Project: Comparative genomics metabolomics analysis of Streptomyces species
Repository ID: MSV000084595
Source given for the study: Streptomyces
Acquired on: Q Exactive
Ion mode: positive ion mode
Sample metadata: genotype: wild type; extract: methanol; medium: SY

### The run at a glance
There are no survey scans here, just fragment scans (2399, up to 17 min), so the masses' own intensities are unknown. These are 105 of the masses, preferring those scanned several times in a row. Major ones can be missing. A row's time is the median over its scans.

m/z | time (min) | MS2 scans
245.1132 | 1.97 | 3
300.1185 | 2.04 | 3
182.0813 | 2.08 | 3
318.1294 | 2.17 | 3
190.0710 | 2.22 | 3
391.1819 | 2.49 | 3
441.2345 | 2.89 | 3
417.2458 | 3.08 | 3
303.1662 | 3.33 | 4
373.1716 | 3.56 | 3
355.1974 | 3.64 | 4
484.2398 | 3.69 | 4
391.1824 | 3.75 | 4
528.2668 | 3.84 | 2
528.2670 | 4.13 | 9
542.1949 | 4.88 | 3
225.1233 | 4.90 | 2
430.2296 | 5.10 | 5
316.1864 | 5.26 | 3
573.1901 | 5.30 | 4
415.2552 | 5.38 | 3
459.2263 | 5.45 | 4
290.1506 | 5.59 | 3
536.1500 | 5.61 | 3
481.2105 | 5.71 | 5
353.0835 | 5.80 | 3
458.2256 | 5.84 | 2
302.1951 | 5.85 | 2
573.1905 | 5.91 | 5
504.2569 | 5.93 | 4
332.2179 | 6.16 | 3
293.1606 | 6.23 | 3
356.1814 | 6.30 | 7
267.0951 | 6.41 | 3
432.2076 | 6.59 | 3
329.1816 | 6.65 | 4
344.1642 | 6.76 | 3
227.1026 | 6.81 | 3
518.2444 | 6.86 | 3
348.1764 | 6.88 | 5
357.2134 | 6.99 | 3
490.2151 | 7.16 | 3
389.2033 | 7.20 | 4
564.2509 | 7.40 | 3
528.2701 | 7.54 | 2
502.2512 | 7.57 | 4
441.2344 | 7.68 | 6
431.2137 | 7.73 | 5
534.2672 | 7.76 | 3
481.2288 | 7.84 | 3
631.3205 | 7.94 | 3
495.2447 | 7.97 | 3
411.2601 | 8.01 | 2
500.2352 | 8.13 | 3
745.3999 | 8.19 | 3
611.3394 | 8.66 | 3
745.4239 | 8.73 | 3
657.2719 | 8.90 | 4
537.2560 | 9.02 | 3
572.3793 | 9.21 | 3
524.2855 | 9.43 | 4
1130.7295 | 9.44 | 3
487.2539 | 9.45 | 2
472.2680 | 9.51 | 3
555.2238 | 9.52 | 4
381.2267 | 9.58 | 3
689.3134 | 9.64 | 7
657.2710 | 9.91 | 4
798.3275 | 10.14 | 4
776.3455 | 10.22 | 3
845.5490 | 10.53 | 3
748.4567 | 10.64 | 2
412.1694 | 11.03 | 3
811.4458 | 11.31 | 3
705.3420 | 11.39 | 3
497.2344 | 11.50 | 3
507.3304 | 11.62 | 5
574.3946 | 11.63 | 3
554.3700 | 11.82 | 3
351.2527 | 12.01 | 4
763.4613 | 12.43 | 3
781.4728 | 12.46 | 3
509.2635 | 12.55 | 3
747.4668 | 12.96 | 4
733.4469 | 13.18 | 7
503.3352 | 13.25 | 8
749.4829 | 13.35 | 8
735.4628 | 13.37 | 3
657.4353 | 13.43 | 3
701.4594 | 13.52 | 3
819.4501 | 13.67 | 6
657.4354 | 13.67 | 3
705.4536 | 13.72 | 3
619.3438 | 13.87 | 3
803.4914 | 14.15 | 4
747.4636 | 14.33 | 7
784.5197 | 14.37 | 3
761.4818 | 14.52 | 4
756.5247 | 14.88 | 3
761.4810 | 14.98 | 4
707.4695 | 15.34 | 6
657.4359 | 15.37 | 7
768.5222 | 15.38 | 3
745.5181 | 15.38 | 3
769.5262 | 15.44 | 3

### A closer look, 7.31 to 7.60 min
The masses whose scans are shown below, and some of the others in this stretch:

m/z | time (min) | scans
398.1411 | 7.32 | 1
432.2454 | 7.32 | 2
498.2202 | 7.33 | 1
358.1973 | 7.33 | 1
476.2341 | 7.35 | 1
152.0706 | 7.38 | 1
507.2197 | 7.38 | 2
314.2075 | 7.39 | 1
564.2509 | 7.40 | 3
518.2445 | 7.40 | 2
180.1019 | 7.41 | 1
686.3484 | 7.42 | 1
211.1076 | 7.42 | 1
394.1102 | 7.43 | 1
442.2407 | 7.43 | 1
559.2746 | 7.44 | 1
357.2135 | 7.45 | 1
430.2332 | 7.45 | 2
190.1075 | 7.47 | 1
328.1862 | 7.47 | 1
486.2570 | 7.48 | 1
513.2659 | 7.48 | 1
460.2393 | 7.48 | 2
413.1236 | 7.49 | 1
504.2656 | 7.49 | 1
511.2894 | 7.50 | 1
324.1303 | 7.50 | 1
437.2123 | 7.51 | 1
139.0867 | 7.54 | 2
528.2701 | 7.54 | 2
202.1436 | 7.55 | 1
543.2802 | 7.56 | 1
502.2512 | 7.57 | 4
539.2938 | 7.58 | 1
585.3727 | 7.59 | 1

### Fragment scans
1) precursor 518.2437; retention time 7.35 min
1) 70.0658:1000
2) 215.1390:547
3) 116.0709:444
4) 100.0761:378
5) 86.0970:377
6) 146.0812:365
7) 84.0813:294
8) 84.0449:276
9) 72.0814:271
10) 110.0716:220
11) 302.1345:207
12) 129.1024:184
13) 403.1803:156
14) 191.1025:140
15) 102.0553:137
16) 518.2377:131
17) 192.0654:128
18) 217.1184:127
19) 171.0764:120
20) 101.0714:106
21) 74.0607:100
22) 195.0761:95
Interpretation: Best ion formula, uncertain: C21H36N5O10+. This scan alone may not settle the call. Estimated probability 0.69.
Peaks: 70.0658 C4H8N+ | 72.0814 C4H10N+ | 74.0607 C3H8NO+ | 84.0449 C4H6NO+ | 84.0813 C5H10N+ | 86.0970 C5H12N+ | 100.0761 C5H10NO+ | 101.0714 C4H9N2O+ | 102.0553 C4H8NO2+ | 110.0716 C5H8N3+ | 116.0709 C5H10NO2+ | 129.1024 C6H13N2O+ | 146.0812 C6H12NO3+ | 171.0764 C7H11N2O3+ | 191.1025 C7H15N2O4+ | 192.0654 C10H10NO3+ | 195.0761 C9H11N2O3+ | 215.1390 C10H19N2O3+ | 217.1184 C9H17N2O4+ | 302.1345 C12H20N3O6+

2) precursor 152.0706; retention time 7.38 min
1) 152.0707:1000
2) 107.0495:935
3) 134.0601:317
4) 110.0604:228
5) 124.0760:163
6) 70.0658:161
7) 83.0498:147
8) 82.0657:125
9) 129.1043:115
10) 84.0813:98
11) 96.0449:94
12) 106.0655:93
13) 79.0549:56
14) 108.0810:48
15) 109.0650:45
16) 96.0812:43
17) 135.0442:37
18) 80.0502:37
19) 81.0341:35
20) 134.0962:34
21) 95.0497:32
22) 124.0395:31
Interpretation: The ion is C8H10NO2+. Estimated probability 1.00.
Peaks: 70.0658 C4H8N+ (C4H2O2 lost) | 79.0549 C6H7+ (C2H3NO2 lost) | 82.0657 C5H8N+ (C3H2O2 lost) | 83.0498 C5H7O+ (C3H3NO lost) | 96.0449 C5H6NO+ (C3H4O lost) | 96.0812 C6H10N+ (C2O2 lost) | 106.0655 C7H8N+ (CH2O2 lost) | 107.0495 C7H7O+ (CH3NO lost) | 108.0810 C7H10N+ (CO2 lost) | 109.0650 C7H9O+ (HNCO lost) | 110.0604 C6H8NO+ (C2H2O lost) | 124.0760 C7H10NO+ (CO lost) | 134.0601 C8H8NO+ (H2O lost) | 152.0707 precursor

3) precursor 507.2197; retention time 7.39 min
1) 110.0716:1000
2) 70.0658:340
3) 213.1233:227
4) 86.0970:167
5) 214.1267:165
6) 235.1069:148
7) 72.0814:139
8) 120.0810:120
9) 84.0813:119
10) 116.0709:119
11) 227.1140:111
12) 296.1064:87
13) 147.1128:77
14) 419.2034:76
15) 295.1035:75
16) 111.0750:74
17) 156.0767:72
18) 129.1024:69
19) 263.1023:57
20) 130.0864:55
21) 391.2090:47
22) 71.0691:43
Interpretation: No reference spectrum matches. Formula: undetermined. Low-mass fragments fit 156.0767 C6H10N3O2+, 147.1128 C6H15N2O2+, 130.0864 C6H12NO2+, 129.1024 C6H13N2O+, 120.0810 C8H10N+, 116.0709 C5H10NO2+, 110.0716 C5H8N3+, 86.0970 C5H12N+, 84.0813 C5H10N+.

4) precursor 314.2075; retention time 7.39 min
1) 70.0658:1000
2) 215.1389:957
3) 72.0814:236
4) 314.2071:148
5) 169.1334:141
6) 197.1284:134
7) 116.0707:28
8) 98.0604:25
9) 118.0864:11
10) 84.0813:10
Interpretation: Likely formula C15H27N3O4 ([M+H]+, ion C15H28N3O4+). Estimated probability 0.99.
Peaks: 70.0658 C4H8N+ | 72.0814 C4H10N+ | 169.1334 C9H17N2O+ | 197.1284 C10H17N2O2+ | 215.1389 C10H19N2O3+ (C5H9NO lost) | 314.2071 precursor
Possible structures for C15H27N3O4 [M+H]+ (probability): Val-Pro-Val, CC(C)C(N)C(=O)N1CCCC1C(=O)NC(C(=O)O)C(C)C (22%) | Pro-Val-Val, CC(C)C(NC(=O)C(NC(=O)C1CCCN1)C(C)C)C(=O)O (8%) | Val-Val-Pro, CC(C)C(N)C(=O)NC(C(=O)N1CCCC1C(=O)O)C(C)C (6%) | something else (64%)

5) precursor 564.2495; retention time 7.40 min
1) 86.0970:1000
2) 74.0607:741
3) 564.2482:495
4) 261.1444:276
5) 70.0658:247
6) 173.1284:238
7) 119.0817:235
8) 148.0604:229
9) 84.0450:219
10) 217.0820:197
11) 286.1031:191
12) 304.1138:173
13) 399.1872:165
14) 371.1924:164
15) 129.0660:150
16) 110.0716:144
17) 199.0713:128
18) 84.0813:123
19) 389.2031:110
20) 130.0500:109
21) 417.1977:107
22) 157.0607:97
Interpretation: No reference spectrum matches. Formula: undetermined. Low-mass fragments fit 173.1284 C8H17N2O2+, 157.0607 C6H9N2O3+, 148.0604 C5H10NO4+, 130.0500 C5H8NO3+, 129.0660 C5H9N2O2+, 119.0817 C4H11N2O2+, 110.0716 C5H8N3+, 86.0970 C5H12N+, 84.0813 C5H10N+, 84.0450 C4H6NO+.

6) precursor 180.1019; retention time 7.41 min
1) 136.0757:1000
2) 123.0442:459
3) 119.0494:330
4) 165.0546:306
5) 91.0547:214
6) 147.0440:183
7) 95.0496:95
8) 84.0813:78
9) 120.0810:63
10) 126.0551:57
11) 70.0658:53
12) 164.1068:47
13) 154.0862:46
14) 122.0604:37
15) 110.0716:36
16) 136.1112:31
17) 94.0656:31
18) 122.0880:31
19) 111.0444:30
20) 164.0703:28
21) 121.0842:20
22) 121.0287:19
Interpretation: The ion is C10H14NO2+. Estimated probability 0.97.
Peaks: 70.0658 C4H8N+ | 84.0813 C5H10N+ (C5H4O2 lost) | 91.0547 C7H7+ (C3H7NO2 lost) | 95.0496 C6H7O+ (C4H7NO lost) | 119.0494 C8H7O+ (C2H7NO lost) | 120.0810 C8H10N+ (C2H4O2 lost) | 123.0442 C7H7O2+ (C3H7N lost) | 126.0551 C6H8NO2+ (C4H6 lost) | 136.0757 C8H10NO+ (C2H4O lost) | 154.0862 C8H12NO2+ (C2H2 lost)

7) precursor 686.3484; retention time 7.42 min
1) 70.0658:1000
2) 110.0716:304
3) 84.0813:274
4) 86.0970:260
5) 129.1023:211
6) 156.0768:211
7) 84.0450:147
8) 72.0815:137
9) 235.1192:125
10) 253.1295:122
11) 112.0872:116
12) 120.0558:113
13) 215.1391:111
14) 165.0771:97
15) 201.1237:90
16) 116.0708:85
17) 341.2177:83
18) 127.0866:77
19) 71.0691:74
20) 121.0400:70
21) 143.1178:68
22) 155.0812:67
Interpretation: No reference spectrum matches. Formula: undetermined. Low-mass fragments fit 165.0771 C7H9N4O+, 156.0768 C6H10N3O2+, 143.1178 C7H15N2O+, 129.1023 C6H13N2O+, 127.0866 C6H11N2O+, 120.0558 C6H6N3+, 116.0708 C5H10NO2+, 112.0872 C5H10N3+, 110.0716 C5H8N3+, 86.0970 C5H12N+, 84.0813 C5H10N+, 84.0450 C4H6NO+.

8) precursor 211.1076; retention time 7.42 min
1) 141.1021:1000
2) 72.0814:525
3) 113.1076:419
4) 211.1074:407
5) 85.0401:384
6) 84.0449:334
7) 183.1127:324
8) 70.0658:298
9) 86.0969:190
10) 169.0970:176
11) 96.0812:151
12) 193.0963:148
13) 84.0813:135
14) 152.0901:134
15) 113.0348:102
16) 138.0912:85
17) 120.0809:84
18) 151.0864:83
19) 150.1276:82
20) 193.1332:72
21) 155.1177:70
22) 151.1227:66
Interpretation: The ion is C10H15N2O3+. Estimated probability 0.95. Likely class: Carboxylic acids and derivatives.
Peaks: 70.0658 C4H8N+ | 72.0814 C4H10N+ | 84.0449 C4H6NO+ | 84.0813 C5H10N+ | 85.0401 C3H5N2O+ | 86.0969 C5H12N+ | 96.0812 C6H10N+ | 113.0348 C4H5N2O2+ (C6H10O lost) | 113.1076 C6H13N2+ (C4H2O3 lost) | 120.0809 C8H10N+ (C2H5NO3 lost) | 138.0912 C8H12NO+ (C2H3NO2 lost) | 141.1021 C7H13N2O+ (C3H2O2 lost) | 151.0864 C8H11N2O+ (C2H4O2 lost) | 155.1177 C8H15N2O+ (C2O2 lost) | 169.0970 C8H13N2O2+ (C2H2O lost) | 183.1127 C9H15N2O2+ (CO lost) | 211.1074 precursor

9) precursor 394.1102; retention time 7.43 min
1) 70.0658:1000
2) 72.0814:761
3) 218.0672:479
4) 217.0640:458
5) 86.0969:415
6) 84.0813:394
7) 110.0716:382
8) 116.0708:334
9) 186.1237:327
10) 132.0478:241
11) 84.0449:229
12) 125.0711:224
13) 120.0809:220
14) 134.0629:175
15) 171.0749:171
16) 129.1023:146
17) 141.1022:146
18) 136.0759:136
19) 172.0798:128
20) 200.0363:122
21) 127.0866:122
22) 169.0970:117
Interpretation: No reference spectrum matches. Formula: undetermined. Low-mass fragments fit 169.0970 C8H13N2O2+, 141.1022 C7H13N2O+, 136.0759 C8H10NO+, 129.1023 C6H13N2O+, 127.0866 C6H11N2O+, 125.0711 C6H9N2O+, 120.0809 C8H10N+, 116.0708 C5H10NO2+, 110.0716 C5H8N3+, 86.0969 C5H12N+, 84.0813 C5H10N+, 84.0449 C4H6NO+.

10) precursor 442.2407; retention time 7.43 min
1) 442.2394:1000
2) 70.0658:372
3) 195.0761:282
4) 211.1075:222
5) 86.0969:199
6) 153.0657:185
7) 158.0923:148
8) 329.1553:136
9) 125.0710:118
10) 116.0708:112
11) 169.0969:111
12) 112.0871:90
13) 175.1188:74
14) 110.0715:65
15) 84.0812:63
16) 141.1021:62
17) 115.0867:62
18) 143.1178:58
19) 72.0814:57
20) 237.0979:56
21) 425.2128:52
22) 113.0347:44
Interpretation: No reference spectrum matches. Formula: undetermined. Low-mass fragments fit 158.0923 C6H12N3O2+, 153.0657 C7H9N2O2+, 143.1178 C7H15N2O+, 141.1021 C7H13N2O+, 125.0710 C6H9N2O+, 116.0708 C5H10NO2+, 115.0867 C5H11N2O+, 113.0347 C4H5N2O2+, 112.0871 C5H10N3+, 110.0715 C5H8N3+, 86.0969 C5H12N+, 84.0812 C5H10N+, 72.0814 C4H10N+.

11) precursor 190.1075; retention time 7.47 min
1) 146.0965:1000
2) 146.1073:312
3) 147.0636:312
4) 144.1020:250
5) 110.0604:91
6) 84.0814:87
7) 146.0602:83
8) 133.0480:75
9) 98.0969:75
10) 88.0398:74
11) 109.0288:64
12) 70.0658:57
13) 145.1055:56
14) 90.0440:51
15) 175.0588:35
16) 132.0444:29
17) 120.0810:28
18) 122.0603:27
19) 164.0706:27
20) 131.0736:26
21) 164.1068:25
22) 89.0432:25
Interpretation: Best ion formula, uncertain: C8H16NO4+. Much of the strong signal is not assigned to this ion.

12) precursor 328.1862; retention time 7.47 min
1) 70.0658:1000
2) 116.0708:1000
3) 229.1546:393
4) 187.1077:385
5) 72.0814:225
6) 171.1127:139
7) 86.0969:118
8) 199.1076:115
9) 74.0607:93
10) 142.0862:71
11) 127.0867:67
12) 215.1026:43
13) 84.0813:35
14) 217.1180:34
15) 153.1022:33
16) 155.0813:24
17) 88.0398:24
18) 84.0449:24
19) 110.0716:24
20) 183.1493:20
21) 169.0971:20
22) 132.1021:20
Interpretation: Likely formula C15H25N3O5 ([M+H]+, ion C15H26N3O5+). Estimated probability 0.95.
Peaks: 70.0658 C4H8N+ | 72.0814 C4H10N+ | 74.0607 C3H8NO+ | 86.0969 C5H12N+ | 116.0708 C5H10NO2+ | 127.0867 C6H11N2O+ | 142.0862 C7H12NO2+ | 171.1127 C8H15N2O2+ | 187.1077 C8H15N2O3+ | 199.1076 C9H15N2O3+ | 215.1026 C9H15N2O4+ | 229.1546 C11H21N2O3+ (C4H5NO2 lost)

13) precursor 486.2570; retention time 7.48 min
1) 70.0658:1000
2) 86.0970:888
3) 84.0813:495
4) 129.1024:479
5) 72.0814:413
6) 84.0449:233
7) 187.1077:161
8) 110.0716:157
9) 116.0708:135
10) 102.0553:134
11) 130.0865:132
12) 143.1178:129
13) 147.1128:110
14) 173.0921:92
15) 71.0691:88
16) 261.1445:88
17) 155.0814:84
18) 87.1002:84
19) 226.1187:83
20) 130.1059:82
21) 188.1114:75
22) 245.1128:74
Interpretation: Best ion formula, uncertain: C21H36N5O8+. This spectrum alone may not be enough to confirm it. Estimated probability 0.53.
Peaks: 70.0658 C4H8N+ | 72.0814 C4H10N+ | 84.0449 C4H6NO+ | 84.0813 C5H10N+ | 86.0970 C5H12N+ | 102.0553 C4H8NO2+ | 110.0716 C5H8N3+ | 116.0708 C5H10NO2+ | 129.1024 C6H13N2O+ | 130.0865 C6H12NO2+ | 143.1178 C7H15N2O+ | 147.1128 C6H15N2O2+ | 155.0814 C7H11N2O2+ | 173.0921 C7H13N2O3+ | 187.1077 C8H15N2O3+ | 226.1187 C10H16N3O3+ | 245.1128 C10H17N2O5+ | 261.1445 C11H21N2O5+

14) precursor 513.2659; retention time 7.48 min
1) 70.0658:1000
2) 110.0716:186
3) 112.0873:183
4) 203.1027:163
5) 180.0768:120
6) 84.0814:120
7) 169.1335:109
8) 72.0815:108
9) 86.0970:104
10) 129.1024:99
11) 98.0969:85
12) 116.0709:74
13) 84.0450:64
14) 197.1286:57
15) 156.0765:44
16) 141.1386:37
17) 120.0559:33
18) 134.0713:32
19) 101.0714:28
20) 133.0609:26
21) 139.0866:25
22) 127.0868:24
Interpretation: Best ion formula, uncertain: C22H37N6O8+. This ion alone may not settle the call. Estimated probability 0.86.
Peaks: 70.0658 C4H8N+ | 72.0815 C4H10N+ | 84.0450 C4H6NO+ | 84.0814 C5H10N+ | 86.0970 C5H12N+ | 98.0969 C6H12N+ | 110.0716 C5H8N3+ | 112.0873 C5H10N3+ | 116.0709 C5H10NO2+ | 129.1024 C6H13N2O+ | 156.0765 C6H10N3O2+ | 169.1335 C9H17N2O+ | 180.0768 C8H10N3O2+ | 197.1286 C10H17N2O2+ | 203.1027 C8H15N2O4+

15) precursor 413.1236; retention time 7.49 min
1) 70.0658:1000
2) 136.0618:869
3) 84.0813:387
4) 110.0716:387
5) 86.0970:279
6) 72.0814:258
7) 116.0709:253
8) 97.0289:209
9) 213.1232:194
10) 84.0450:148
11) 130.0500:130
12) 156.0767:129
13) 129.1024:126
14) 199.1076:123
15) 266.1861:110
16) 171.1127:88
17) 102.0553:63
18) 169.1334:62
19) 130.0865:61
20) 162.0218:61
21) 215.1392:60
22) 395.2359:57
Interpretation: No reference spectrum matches. Formula: undetermined. Low-mass fragments fit 171.1127 C8H15N2O2+, 169.1334 C9H17N2O+, 156.0767 C6H10N3O2+, 136.0618 C5H6N5+, 130.0865 C6H12NO2+, 130.0500 C5H8NO3+, 129.1024 C6H13N2O+, 116.0709 C5H10NO2+, 110.0716 C5H8N3+, 102.0553 C4H8NO2+, 97.0289 C5H5O2+, 86.0970 C5H12N+, 84.0813 C5H10N+, 84.0450 C4H6NO+.

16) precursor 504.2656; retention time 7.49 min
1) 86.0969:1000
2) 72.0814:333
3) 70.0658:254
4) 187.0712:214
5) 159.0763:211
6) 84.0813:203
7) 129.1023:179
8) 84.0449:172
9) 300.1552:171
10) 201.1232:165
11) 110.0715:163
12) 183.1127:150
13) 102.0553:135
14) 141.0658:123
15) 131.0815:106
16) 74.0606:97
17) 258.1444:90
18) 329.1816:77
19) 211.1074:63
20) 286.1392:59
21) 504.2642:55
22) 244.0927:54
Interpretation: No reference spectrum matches. Formula: undetermined. Low-mass fragments fit 159.0763 C6H11N2O3+, 141.0658 C6H9N2O2+, 131.0815 C5H11N2O2+, 129.1023 C6H13N2O+, 110.0715 C5H8N3+, 102.0553 C4H8NO2+, 86.0969 C5H12N+, 84.0813 C5H10N+, 84.0449 C4H6NO+, 74.0606 C3H8NO+, 72.0814 C4H10N+.

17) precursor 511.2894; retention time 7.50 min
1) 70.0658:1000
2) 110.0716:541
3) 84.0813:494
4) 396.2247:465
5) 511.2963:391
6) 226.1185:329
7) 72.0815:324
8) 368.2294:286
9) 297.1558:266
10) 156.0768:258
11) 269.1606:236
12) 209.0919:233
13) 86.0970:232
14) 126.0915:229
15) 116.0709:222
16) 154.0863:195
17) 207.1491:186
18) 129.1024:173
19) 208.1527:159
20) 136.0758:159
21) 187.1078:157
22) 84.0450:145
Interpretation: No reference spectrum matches. Formula: undetermined. Low-mass fragments fit 156.0768 C6H10N3O2+, 154.0863 C8H12NO2+, 136.0758 C8H10NO+, 129.1024 C6H13N2O+, 126.0915 C7H12NO+, 116.0709 C5H10NO2+, 110.0716 C5H8N3+, 86.0970 C5H12N+, 84.0813 C5H10N+, 84.0450 C4H6NO+.

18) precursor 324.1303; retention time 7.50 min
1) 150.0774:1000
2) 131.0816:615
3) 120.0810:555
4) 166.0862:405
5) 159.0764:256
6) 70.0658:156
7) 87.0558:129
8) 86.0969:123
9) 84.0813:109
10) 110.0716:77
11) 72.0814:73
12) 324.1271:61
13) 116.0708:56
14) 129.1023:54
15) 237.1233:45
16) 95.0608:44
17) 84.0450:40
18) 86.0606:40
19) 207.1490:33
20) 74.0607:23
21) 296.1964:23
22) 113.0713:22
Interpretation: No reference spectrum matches. Ranked ion formulas (unconfirmed): C13H18N5O5+ 0.89. Top candidate: [M+H]+ of C13H17N5O5. Assuming C13H18N5O5+: assigned product ions: 237.1233 C12H17N2O3+, 166.0862 C9H12NO2+, 159.0764 C6H11N2O3+, 150.0774 C6H8N5+, 131.0816 C5H11N2O2+, 129.1023 C6H13N2O+, 120.0810 C8H10N+, 116.0708 C5H10NO2+, 110.0716 C5H8N3+, 95.0608 C5H7N2+, 87.0558 C3H7N2O+, 86.0969 C5H12N+, 84.0813 C5H10N+, 84.0450 C4H6NO+, 72.0814 C4H10N+, 70.0658 C4H8N+.

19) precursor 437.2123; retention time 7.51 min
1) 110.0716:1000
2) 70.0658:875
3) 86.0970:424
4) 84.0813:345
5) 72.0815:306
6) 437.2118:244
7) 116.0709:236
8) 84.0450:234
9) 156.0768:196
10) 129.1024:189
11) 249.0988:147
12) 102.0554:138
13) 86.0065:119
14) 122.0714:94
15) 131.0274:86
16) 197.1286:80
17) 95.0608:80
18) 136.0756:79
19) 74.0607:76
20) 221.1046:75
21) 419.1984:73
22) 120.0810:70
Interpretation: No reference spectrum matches. Formula: undetermined. Low-mass fragments fit 156.0768 C6H10N3O2+, 136.0756 C8H10NO+, 129.1024 C6H13N2O+, 122.0714 C6H8N3+, 120.0810 C8H10N+, 116.0709 C5H10NO2+, 110.0716 C5H8N3+, 102.0554 C4H8NO2+, 95.0608 C5H7N2+, 86.0970 C5H12N+, 84.0813 C5H10N+, 84.0450 C4H6NO+.

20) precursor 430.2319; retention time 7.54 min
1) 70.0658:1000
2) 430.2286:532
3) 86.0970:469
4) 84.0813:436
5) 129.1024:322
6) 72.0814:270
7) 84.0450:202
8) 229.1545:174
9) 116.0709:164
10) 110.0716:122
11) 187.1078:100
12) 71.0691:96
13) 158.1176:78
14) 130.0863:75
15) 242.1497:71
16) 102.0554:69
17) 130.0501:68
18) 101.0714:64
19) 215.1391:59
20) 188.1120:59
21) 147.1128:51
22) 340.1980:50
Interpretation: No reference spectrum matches. Formula: undetermined. Low-mass fragments fit 158.1176 C8H16NO2+, 147.1128 C6H15N2O2+, 130.0863 C6H12NO2+, 130.0501 C5H8NO3+, 129.1024 C6H13N2O+, 116.0709 C5H10NO2+, 110.0716 C5H8N3+, 102.0554 C4H8NO2+, 101.0714 C4H9N2O+, 86.0970 C5H12N+, 84.0813 C5H10N+, 84.0450 C4H6NO+.

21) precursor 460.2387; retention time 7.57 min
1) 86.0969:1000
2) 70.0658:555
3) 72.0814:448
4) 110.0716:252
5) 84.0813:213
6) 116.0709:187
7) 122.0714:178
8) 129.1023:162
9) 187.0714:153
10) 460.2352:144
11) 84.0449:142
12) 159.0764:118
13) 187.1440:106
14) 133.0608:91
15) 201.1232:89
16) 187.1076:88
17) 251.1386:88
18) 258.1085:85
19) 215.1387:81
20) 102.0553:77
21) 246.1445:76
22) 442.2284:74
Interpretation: Best ion formula, uncertain: C19H34N5O8+. This scan alone may not settle the call. Estimated probability 0.64.
Peaks: 70.0658 C4H8N+ | 72.0814 C4H10N+ | 84.0449 C4H6NO+ | 84.0813 C5H10N+ | 86.0969 C5H12N+ | 102.0553 C4H8NO2+ | 110.0716 C5H8N3+ | 116.0709 C5H10NO2+ | 122.0714 C6H8N3+ | 129.1023 C6H13N2O+ | 133.0608 C4H9N2O3+ | 159.0764 C6H11N2O3+ | 187.0714 C7H11N2O4+ | 187.1076 C8H15N2O3+ | 187.1440 C9H19N2O2+ | 201.1232 C9H17N2O3+ | 215.1387 C10H19N2O3+ | 246.1445 C10H20N3O4+ | 251.1386 C13H19N2O3+ | 258.1085 C10H16N3O5+

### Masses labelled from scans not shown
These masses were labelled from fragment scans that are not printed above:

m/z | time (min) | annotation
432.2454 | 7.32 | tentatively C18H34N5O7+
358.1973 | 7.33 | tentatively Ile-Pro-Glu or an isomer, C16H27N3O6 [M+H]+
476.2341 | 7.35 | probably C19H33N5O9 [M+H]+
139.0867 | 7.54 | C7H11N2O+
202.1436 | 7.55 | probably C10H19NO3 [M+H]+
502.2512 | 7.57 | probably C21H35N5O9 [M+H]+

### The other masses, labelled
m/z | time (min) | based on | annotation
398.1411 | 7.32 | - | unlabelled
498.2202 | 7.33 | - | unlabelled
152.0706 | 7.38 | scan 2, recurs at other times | C8H10NO2+ (perhaps background, or a peak's tail)
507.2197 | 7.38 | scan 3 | unlabelled
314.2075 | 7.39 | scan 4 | probably C15H27N3O4 [M+H]+
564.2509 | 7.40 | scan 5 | unlabelled
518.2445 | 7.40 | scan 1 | tentatively C21H36N5O10+
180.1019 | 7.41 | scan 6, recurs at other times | C10H14NO2+ (perhaps background, or a peak's tail)
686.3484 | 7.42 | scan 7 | unlabelled
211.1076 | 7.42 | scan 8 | C10H15N2O3+
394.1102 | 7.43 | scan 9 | unlabelled
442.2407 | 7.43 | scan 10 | unlabelled
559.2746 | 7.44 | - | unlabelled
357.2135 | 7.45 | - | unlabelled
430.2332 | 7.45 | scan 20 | unlabelled
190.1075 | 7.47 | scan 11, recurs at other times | tentatively C8H16NO4+ (the spectrum may be mixed) (perhaps background, or a peak's tail)
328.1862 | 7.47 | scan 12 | probably C15H25N3O5 [M+H]+
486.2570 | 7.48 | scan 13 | tentatively C21H36N5O8+
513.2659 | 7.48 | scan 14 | tentatively C22H37N6O8+
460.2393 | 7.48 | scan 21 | tentatively C19H34N5O8+
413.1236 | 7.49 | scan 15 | unlabelled
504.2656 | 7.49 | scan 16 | unlabelled
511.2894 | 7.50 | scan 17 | unlabelled
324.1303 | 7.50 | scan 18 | unlabelled
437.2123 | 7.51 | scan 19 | unlabelled
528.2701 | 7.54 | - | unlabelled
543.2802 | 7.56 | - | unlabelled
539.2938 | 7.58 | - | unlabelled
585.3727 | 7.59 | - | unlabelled